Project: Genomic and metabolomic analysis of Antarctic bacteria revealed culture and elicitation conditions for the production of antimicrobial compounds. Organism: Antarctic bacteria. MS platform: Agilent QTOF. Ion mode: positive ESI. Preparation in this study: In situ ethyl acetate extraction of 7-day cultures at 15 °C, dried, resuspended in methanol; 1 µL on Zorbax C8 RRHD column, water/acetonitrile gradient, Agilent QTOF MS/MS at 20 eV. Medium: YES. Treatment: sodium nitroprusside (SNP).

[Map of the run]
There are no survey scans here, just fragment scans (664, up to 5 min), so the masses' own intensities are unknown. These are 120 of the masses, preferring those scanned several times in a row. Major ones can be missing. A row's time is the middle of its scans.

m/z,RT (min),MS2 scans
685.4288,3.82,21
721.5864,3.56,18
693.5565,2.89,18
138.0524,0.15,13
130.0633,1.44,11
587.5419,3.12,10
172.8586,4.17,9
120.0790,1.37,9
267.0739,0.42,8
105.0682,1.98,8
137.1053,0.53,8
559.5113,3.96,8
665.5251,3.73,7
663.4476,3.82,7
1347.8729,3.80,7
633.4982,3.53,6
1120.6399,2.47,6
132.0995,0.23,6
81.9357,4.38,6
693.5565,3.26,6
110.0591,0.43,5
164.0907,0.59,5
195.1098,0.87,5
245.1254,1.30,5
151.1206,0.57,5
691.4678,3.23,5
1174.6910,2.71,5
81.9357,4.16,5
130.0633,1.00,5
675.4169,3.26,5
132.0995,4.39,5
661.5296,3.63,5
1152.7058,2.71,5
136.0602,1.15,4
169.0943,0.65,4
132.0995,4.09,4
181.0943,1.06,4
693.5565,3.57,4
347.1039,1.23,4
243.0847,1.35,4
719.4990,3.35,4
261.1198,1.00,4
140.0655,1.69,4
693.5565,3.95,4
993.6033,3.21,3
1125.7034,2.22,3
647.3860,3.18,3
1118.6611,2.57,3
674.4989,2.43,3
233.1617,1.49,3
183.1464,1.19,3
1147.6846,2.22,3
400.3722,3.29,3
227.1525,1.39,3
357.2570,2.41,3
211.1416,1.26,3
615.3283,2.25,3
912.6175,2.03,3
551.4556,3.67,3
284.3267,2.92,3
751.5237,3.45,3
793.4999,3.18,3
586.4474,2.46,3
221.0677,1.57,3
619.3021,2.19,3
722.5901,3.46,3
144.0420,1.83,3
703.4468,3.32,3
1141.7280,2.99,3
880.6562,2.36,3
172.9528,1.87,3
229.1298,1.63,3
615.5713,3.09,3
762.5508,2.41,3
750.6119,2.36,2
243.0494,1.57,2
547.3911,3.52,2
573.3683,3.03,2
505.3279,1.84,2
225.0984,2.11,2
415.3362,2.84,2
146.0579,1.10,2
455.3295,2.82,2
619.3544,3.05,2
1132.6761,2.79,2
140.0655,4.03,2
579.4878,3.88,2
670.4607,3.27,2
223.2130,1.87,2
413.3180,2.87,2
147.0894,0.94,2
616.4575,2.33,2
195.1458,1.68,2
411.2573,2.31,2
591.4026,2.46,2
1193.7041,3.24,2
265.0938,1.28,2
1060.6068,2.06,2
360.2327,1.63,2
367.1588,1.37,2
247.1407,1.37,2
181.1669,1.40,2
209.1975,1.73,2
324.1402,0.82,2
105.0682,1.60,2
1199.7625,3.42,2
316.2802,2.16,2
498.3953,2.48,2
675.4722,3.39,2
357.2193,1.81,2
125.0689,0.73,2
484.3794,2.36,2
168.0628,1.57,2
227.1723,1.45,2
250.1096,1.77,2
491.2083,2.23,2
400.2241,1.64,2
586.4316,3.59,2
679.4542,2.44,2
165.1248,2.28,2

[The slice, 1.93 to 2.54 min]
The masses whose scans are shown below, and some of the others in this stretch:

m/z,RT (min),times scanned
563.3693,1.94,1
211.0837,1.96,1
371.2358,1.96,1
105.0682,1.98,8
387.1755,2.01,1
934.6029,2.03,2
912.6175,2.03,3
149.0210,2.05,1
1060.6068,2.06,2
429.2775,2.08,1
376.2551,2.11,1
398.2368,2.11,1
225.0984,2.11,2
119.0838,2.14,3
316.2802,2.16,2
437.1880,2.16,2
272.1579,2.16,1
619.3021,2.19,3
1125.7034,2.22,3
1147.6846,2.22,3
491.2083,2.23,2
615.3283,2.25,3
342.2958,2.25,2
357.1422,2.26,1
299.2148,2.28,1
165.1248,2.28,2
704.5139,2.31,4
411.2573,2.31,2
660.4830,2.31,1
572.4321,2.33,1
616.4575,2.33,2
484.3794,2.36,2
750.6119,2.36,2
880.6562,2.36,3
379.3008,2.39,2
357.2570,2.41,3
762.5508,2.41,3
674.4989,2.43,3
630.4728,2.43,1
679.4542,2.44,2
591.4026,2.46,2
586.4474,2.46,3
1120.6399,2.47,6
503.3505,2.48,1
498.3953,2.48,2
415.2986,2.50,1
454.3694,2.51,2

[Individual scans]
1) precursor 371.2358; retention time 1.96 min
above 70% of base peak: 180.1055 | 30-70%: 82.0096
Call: Ion formula probably C18H36NaO6+. This ion alone may not settle the call.

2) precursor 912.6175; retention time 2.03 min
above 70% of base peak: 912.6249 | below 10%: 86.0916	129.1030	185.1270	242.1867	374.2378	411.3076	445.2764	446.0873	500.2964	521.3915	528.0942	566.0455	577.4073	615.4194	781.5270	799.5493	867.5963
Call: Precursor loses CH3NO to 867.5963. By mass alone: 129.1030 C6H13N2O+. No formula scored well. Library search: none.

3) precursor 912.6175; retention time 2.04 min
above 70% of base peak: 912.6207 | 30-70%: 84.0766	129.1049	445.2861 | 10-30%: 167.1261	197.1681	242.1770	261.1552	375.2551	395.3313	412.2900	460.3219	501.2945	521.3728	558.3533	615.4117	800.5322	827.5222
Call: No formula scored well. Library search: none.

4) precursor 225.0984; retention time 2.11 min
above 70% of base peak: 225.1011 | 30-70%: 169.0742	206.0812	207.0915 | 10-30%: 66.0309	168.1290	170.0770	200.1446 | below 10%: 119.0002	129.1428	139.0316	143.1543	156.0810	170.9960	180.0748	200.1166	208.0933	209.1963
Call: By mass alone: 156.0810 C11H10N+. No formula scored well. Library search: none.

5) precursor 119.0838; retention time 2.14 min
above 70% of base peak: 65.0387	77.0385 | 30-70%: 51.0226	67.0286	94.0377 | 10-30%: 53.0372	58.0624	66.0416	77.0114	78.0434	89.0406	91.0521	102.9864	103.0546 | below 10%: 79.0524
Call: Composition C9H11+; not identified further. A better scan would help confirm this.
Annotated peaks:
103.0546 = C8H7+ (loss of CH4)
79.0524 = C6H7+ (loss of C3H4)
77.0385 = C6H5+ (loss of C3H6)
65.0387 = C5H5+ (loss of C4H6)
53.0372 = C4H5+ (loss of C5H6)
51.0226 = C4H3+ (loss of C5H8)

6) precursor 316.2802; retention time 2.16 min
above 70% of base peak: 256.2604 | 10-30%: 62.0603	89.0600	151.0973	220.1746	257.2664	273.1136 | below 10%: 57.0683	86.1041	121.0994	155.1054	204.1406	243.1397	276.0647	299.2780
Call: Ion formula probably C18H38NO3+. A better scan would help confirm this.
Annotated peaks:
256.2604 = C16H34NO+ (loss of C2H4O2)
121.0994 = C9H13+
62.0603 = C2H8NO+
57.0683 = C4H9+
Chance of each structure for C18H34O3 [M+NH4]+:
FA 18:1+1O, CCCCCCCCC1OC1CCCCCCCC(=O)O (13%)
other (87%)

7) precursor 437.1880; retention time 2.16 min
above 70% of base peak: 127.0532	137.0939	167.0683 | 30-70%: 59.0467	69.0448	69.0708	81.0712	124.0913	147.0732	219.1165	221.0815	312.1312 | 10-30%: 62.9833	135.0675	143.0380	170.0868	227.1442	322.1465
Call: Ion formula probably C24H30NaO6+. This ion alone may not settle the call.
Annotated peaks:
227.1442 = C16H19O+
221.0815 = C12H13O4+
219.1165 = C17H15+
137.0939 = C7H14NaO+
127.0532 = C10H7+
81.0712 = C6H9+
69.0708 = C5H9+
62.9833 = C2NaO+

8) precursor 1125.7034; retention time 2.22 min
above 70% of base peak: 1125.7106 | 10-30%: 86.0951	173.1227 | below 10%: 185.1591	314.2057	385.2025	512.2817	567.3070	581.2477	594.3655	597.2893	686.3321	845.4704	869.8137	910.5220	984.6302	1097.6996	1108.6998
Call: By mass alone: 86.0951 C5H12N+. Commonly read as 86.0951 (leucine or isoleucine immonium), though other structures fit. No formula scored well. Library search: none.

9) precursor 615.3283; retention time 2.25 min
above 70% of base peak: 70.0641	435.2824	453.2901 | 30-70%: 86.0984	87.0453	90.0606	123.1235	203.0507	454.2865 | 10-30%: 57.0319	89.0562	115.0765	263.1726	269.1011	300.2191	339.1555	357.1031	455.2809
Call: By mass alone: 115.0765 C6H11O2+, 87.0453 C4H7O2+, 70.0641 C4H8N+, 57.0319 C3H5O+. Commonly read as 70.0641 (proline immonium), though other structures fit. No formula scored well. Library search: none.

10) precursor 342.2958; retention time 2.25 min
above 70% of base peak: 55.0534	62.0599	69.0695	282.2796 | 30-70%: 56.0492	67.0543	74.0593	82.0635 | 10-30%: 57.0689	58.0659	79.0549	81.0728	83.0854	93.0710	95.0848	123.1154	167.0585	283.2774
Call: Ion formula probably C20H40NO3+.
Annotated peaks:
282.2796 = C18H36NO+ (loss of C2H4O2)
123.1154 = C9H15+
95.0848 = C7H11+
93.0710 = C7H9+
83.0854 = C6H11+
82.0635 = C5H8N+
79.0549 = C6H7+
74.0593 = C3H8NO+
69.0695 = C5H9+
67.0543 = C5H7+
62.0599 = C2H8NO+
58.0659 = C3H8N+
57.0689 = C4H9+
56.0492 = C3H6N+
55.0534 = C4H7+

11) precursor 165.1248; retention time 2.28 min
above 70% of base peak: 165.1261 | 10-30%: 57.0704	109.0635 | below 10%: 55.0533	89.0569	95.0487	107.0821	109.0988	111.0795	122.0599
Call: Precursor loses C4H8 to 109.0635. By mass alone: 57.0704 C4H9+, 55.0533 C4H7+. No formula scored well. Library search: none.

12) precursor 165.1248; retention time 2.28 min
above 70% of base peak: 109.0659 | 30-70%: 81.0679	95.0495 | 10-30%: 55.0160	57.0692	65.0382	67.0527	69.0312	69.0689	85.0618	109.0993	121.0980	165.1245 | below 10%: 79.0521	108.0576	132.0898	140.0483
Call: By mass alone: 69.0689 C5H9+, 57.0692 C4H9+. No formula scored well. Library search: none.

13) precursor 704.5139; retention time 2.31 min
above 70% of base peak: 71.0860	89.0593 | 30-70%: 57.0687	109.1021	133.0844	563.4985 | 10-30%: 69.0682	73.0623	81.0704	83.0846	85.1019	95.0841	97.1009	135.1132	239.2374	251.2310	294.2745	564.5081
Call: Ion C38H75NO8P+, likely [M+H]+ of C38H74NO8P; structure open. Class: Glycerophospholipids.
Annotated peaks:
564.5081 = C32H71NO4P+
563.4985 = C36H67O4+
239.2374 = C16H31O+
109.1021 = C8H13+
97.1009 = C7H13+
95.0841 = C7H11+
85.1019 = C6H13+
83.0846 = C6H11+
81.0704 = C6H9+
71.0860 = C5H11+
69.0682 = C5H9+
57.0687 = C4H9+

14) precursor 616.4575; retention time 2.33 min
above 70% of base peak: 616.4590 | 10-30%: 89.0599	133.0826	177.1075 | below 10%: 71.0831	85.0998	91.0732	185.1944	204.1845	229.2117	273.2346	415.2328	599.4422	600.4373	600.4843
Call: Composition C30H66NO11+; not identified further. A better scan would help confirm this.

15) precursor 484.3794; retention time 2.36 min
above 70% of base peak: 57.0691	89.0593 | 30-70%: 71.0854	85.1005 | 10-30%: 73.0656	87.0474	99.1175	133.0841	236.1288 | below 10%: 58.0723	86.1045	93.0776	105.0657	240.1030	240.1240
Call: [M+NH4]+ of C24H50O8; a weak lead is CCCCCCCCCCOCCOCCOCCOCCOCCOCCOCCO or something close to it. Class: Organooxygen compounds.
Annotated peaks:
133.0841 = C6H13O3+
99.1175 = C7H15+
89.0593 = C4H9O2+
85.1005 = C6H13+
73.0656 = C4H9O+
71.0854 = C5H11+
57.0691 = C4H9+

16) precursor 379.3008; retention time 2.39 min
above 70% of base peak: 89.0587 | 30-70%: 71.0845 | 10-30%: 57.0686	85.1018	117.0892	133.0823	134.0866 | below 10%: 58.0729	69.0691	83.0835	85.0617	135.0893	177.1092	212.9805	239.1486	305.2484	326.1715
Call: Ion formula probably C20H43O6+.
Annotated peaks:
239.1486 = C10H23O6+
117.0892 = C6H13O2+
89.0587 = C4H9O2+
85.1018 = C6H13+
71.0845 = C5H11+
69.0691 = C5H9+
57.0686 = C4H9+
Chance of each structure for C20H42O6 [M+H]+:
2-[2-[2-[2-(2-decoxyethoxy)ethoxy]ethoxy]ethoxy]ethanol, CCCCCCCCCCOCCOCCOCCOCCOCCO (21%)
other (79%)

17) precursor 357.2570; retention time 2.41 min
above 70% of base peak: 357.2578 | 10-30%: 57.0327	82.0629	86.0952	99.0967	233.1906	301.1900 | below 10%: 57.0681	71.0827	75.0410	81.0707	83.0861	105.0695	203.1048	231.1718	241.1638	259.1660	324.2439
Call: By mass alone: 86.0952 C5H12N+, 83.0861 C6H11+, 81.0707 C6H9+, 57.0681 C4H9+, 57.0327 C3H5O+. Commonly read as 86.0952 (leucine or isoleucine immonium), though other structures fit. No formula scored well. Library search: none.

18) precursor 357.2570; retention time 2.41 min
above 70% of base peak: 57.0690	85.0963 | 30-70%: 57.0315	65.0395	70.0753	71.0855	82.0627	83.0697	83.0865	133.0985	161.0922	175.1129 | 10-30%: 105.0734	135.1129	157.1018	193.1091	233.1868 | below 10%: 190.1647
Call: Ion formula probably C18H38NaO5+. This ion alone may not settle the call.

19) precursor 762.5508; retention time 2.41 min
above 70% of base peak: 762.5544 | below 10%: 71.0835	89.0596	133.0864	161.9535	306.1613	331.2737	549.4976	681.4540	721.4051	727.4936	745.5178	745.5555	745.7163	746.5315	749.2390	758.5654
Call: Ion formula probably C37H80NO14+. A better scan would help confirm this.

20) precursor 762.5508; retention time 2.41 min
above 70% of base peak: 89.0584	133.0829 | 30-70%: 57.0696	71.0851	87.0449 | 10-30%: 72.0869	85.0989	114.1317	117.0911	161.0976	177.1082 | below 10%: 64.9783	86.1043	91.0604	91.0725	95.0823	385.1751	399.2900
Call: Ion C37H80NO14+, likely [M+NH4]+ of C37H76O14; structure open. A better scan would help confirm this.
Annotated peaks:
399.2900 = C26H39O3+
117.0911 = C6H13O2+
89.0584 = C4H9O2+
87.0449 = C4H7O2+
71.0851 = C5H11+
57.0696 = C4H9+
Chance of each structure for C37H76O14 [M+NH4]+:
CCCCCCCCCCCOCCOCCOCCOCCOCCOCCOCCOCCOCCOCCOCCOCCOCCO (33%)
other (67%)

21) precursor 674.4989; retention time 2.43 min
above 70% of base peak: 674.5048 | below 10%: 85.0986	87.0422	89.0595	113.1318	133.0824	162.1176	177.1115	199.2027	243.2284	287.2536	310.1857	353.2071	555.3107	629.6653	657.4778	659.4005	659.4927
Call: Ion C33H72NO12+, likely [M+NH4]+ of C33H68O12; structure open. Class: Organooxygen compounds. A better scan would help confirm this.
Annotated peaks:
674.5048 = C33H72NO12+ precursor
657.4778 = C33H69O12+ (loss of NH3)
353.2071 = C23H29O3+
310.1857 = C13H28NO7+
177.1115 = C8H17O4+
113.1318 = C8H17+
89.0595 = C4H9O2+
87.0422 = C4H7O2+
Chance of each structure for C33H68O12 [M+NH4]+:
CCCCCCCCCCCOCCOCCOCCOCCOCCOCCOCCOCCOCCOCCOCCO (29%)
other (71%)

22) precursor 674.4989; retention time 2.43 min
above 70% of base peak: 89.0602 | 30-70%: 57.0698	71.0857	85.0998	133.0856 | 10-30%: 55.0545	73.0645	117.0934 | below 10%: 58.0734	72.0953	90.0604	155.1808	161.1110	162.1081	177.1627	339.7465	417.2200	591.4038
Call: [M+NH4]+ of C33H68O12; a weak lead is CCCCCCCCCCCOCCOCCOCCOCCOCCOCCOCCOCCOCCOCCOCCO or something close to it.
Annotated peaks:
177.1627 = C13H21+
133.0856 = C6H13O3+
89.0602 = C4H9O2+
85.0998 = C6H13+
73.0645 = C4H9O+
71.0857 = C5H11+
57.0698 = C4H9+
55.0545 = C4H7+

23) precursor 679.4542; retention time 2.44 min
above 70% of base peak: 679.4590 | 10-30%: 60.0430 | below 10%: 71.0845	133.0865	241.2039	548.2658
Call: Comes out with scan 22, and together they fit one molecule, C33H68O12, as [M+NH4]+ there and [M+Na]+ here. The ion is then C33H68NaO12+.

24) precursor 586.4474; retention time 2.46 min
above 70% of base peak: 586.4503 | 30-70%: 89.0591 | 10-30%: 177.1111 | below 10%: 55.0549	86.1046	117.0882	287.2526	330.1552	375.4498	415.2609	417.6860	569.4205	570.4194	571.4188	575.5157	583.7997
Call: Ion formula probably C29H64NO10+. A better scan would help confirm this.
Annotated peaks:
586.4503 = C29H64NO10+ precursor
570.4194 = C28H60NO10+ (loss of CH4)
569.4205 = C29H61O10+ (loss of NH3)
177.1111 = C8H17O4+
89.0591 = C4H9O2+
55.0549 = C4H7+

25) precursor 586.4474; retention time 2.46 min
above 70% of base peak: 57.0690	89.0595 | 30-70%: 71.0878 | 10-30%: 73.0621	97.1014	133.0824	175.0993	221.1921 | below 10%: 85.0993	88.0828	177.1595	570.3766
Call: Ion C29H64NO10+, likely [M+NH4]+ of C29H60O10; structure open.
Annotated peaks:
97.1014 = C7H13+
89.0595 = C4H9O2+
85.0993 = C6H13+
57.0690 = C4H9+
Chance of each structure for C29H60O10 [M+NH4]+:
CCCCCCCCCCCOCCOCCOCCOCCOCCOCCOCCOCCOCCO (52%)
other (48%)

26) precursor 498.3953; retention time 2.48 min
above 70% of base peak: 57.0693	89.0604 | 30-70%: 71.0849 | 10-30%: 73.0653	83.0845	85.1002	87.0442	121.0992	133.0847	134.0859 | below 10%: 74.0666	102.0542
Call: [M+NH4]+ of C25H52O8; a weak lead is CCCCCCCCCCCOCCOCCOCCOCCOCCOCCOCCO or something close to it.
Annotated peaks:
133.0847 = C6H13O3+
121.0992 = C9H13+
89.0604 = C4H9O2+
87.0442 = C4H7O2+
85.1002 = C6H13+
83.0845 = C6H11+
73.0653 = C4H9O+
71.0849 = C5H11+
57.0693 = C4H9+

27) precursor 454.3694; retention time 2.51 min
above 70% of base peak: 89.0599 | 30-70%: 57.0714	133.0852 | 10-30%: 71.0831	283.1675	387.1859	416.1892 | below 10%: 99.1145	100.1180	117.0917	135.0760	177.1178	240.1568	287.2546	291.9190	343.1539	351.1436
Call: Ion C23H52NO7+, likely [M+NH4]+ of C23H48O7; structure open. Class: Organooxygen compounds. A better scan would help confirm this.
Annotated peaks:
240.1568 = C13H22NO3+
133.0852 = C6H13O3+
117.0917 = C6H13O2+
89.0599 = C4H9O2+
Chance of each structure for C23H48O7 [M+NH4]+:
CCCCCCCCCCCOCCOCCOCCOCCOCCOCCO (19%)
other (81%)

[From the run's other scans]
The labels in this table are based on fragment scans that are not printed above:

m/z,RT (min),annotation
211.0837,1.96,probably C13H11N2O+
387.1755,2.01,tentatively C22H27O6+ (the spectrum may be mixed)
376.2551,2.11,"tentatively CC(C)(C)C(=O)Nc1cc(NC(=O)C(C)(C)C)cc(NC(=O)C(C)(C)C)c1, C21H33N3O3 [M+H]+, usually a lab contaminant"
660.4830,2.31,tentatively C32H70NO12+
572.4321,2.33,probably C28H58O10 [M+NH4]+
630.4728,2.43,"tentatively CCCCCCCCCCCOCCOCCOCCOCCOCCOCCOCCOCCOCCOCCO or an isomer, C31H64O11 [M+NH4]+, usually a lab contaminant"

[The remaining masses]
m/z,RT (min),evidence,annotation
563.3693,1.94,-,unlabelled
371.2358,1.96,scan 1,tentatively C18H36NaO6+
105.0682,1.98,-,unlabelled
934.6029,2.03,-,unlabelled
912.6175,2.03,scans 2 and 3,unlabelled
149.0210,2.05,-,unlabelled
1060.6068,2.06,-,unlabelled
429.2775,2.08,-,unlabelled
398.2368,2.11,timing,"probably [M+Na]+ of the molecule that gives 376.2551 (C21H33N3O3), usually a lab contaminant"
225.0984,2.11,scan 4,unlabelled
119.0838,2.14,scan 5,probably C9H11+
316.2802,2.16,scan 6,tentatively C18H38NO3+
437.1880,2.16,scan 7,tentatively C24H30NaO6+
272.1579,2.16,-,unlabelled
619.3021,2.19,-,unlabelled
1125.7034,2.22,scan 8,unlabelled
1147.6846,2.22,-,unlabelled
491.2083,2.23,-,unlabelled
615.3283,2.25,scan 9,unlabelled
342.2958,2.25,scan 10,tentatively C20H40NO3+
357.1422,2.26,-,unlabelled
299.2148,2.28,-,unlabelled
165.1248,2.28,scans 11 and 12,unlabelled
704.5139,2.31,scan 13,probably C38H74NO8P [M+H]+
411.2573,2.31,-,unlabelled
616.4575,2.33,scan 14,probably C30H66NO11+
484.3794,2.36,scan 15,"tentatively CCCCCCCCCCOCCOCCOCCOCCOCCOCCOCCO or an isomer, C24H50O8 [M+NH4]+, usually a lab contaminant"
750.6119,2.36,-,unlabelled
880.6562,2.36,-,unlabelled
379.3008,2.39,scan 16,tentatively C20H43O6+
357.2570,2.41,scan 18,tentatively C18H38NaO5+
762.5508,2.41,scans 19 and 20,probably C37H76O14 [M+NH4]+
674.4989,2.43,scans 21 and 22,"tentatively CCCCCCCCCCCOCCOCCOCCOCCOCCOCCOCCOCCOCCOCCOCCO or an isomer, C33H68O12 [M+NH4]+, usually a lab contaminant"
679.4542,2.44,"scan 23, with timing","probably [M+Na]+ of the molecule that gives 674.4989 (C33H68O12), usually a lab contaminant"
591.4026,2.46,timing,probably [M+Na]+ of the molecule that gives 586.4474 (C29H60O10)
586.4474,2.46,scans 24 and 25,probably C29H60O10 [M+NH4]+
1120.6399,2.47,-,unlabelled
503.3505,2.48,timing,"probably [M+Na]+ of the molecule that gives 498.3953 (tentatively CCCCCCCCCCCOCCOCCOCCOCCOCCOCCOCCO or an isomer), usually a lab contaminant"
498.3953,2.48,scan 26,"tentatively CCCCCCCCCCCOCCOCCOCCOCCOCCOCCOCCO or an isomer, C25H52O8 [M+NH4]+, usually a lab contaminant"
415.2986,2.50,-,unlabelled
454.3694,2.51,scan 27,probably C23H48O7 [M+NH4]+

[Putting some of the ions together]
- At 2.11 min, 2 masses probably come from one molecule, tentatively CC(C)(C)C(=O)Nc1cc(NC(=O)C(C)(C)C)cc(NC(=O)C(C)(C)C)c1 (C21H33N3O3), usually a lab contaminant: 376.2551 [M+H]+ and 398.2368 [M+Na]+.
- At 2.43 min, 2 masses probably come from one molecule, tentatively CCCCCCCCCCCOCCOCCOCCOCCOCCOCCOCCOCCOCCOCCOCCO or an isomer (C33H68O12), usually a lab contaminant: 674.4989 [M+NH4]+ and 679.4542 [M+Na]+.
- At 2.46 min, 2 masses probably come from one molecule, C29H60O10: 586.4474 [M+NH4]+ and 591.4026 [M+Na]+.
- At 2.48 min, 2 masses probably come from one molecule, tentatively CCCCCCCCCCCOCCOCCOCCOCCOCCOCCOCCO or an isomer (C25H52O8), usually a lab contaminant: 498.3953 [M+NH4]+ and 503.3505 [M+Na]+.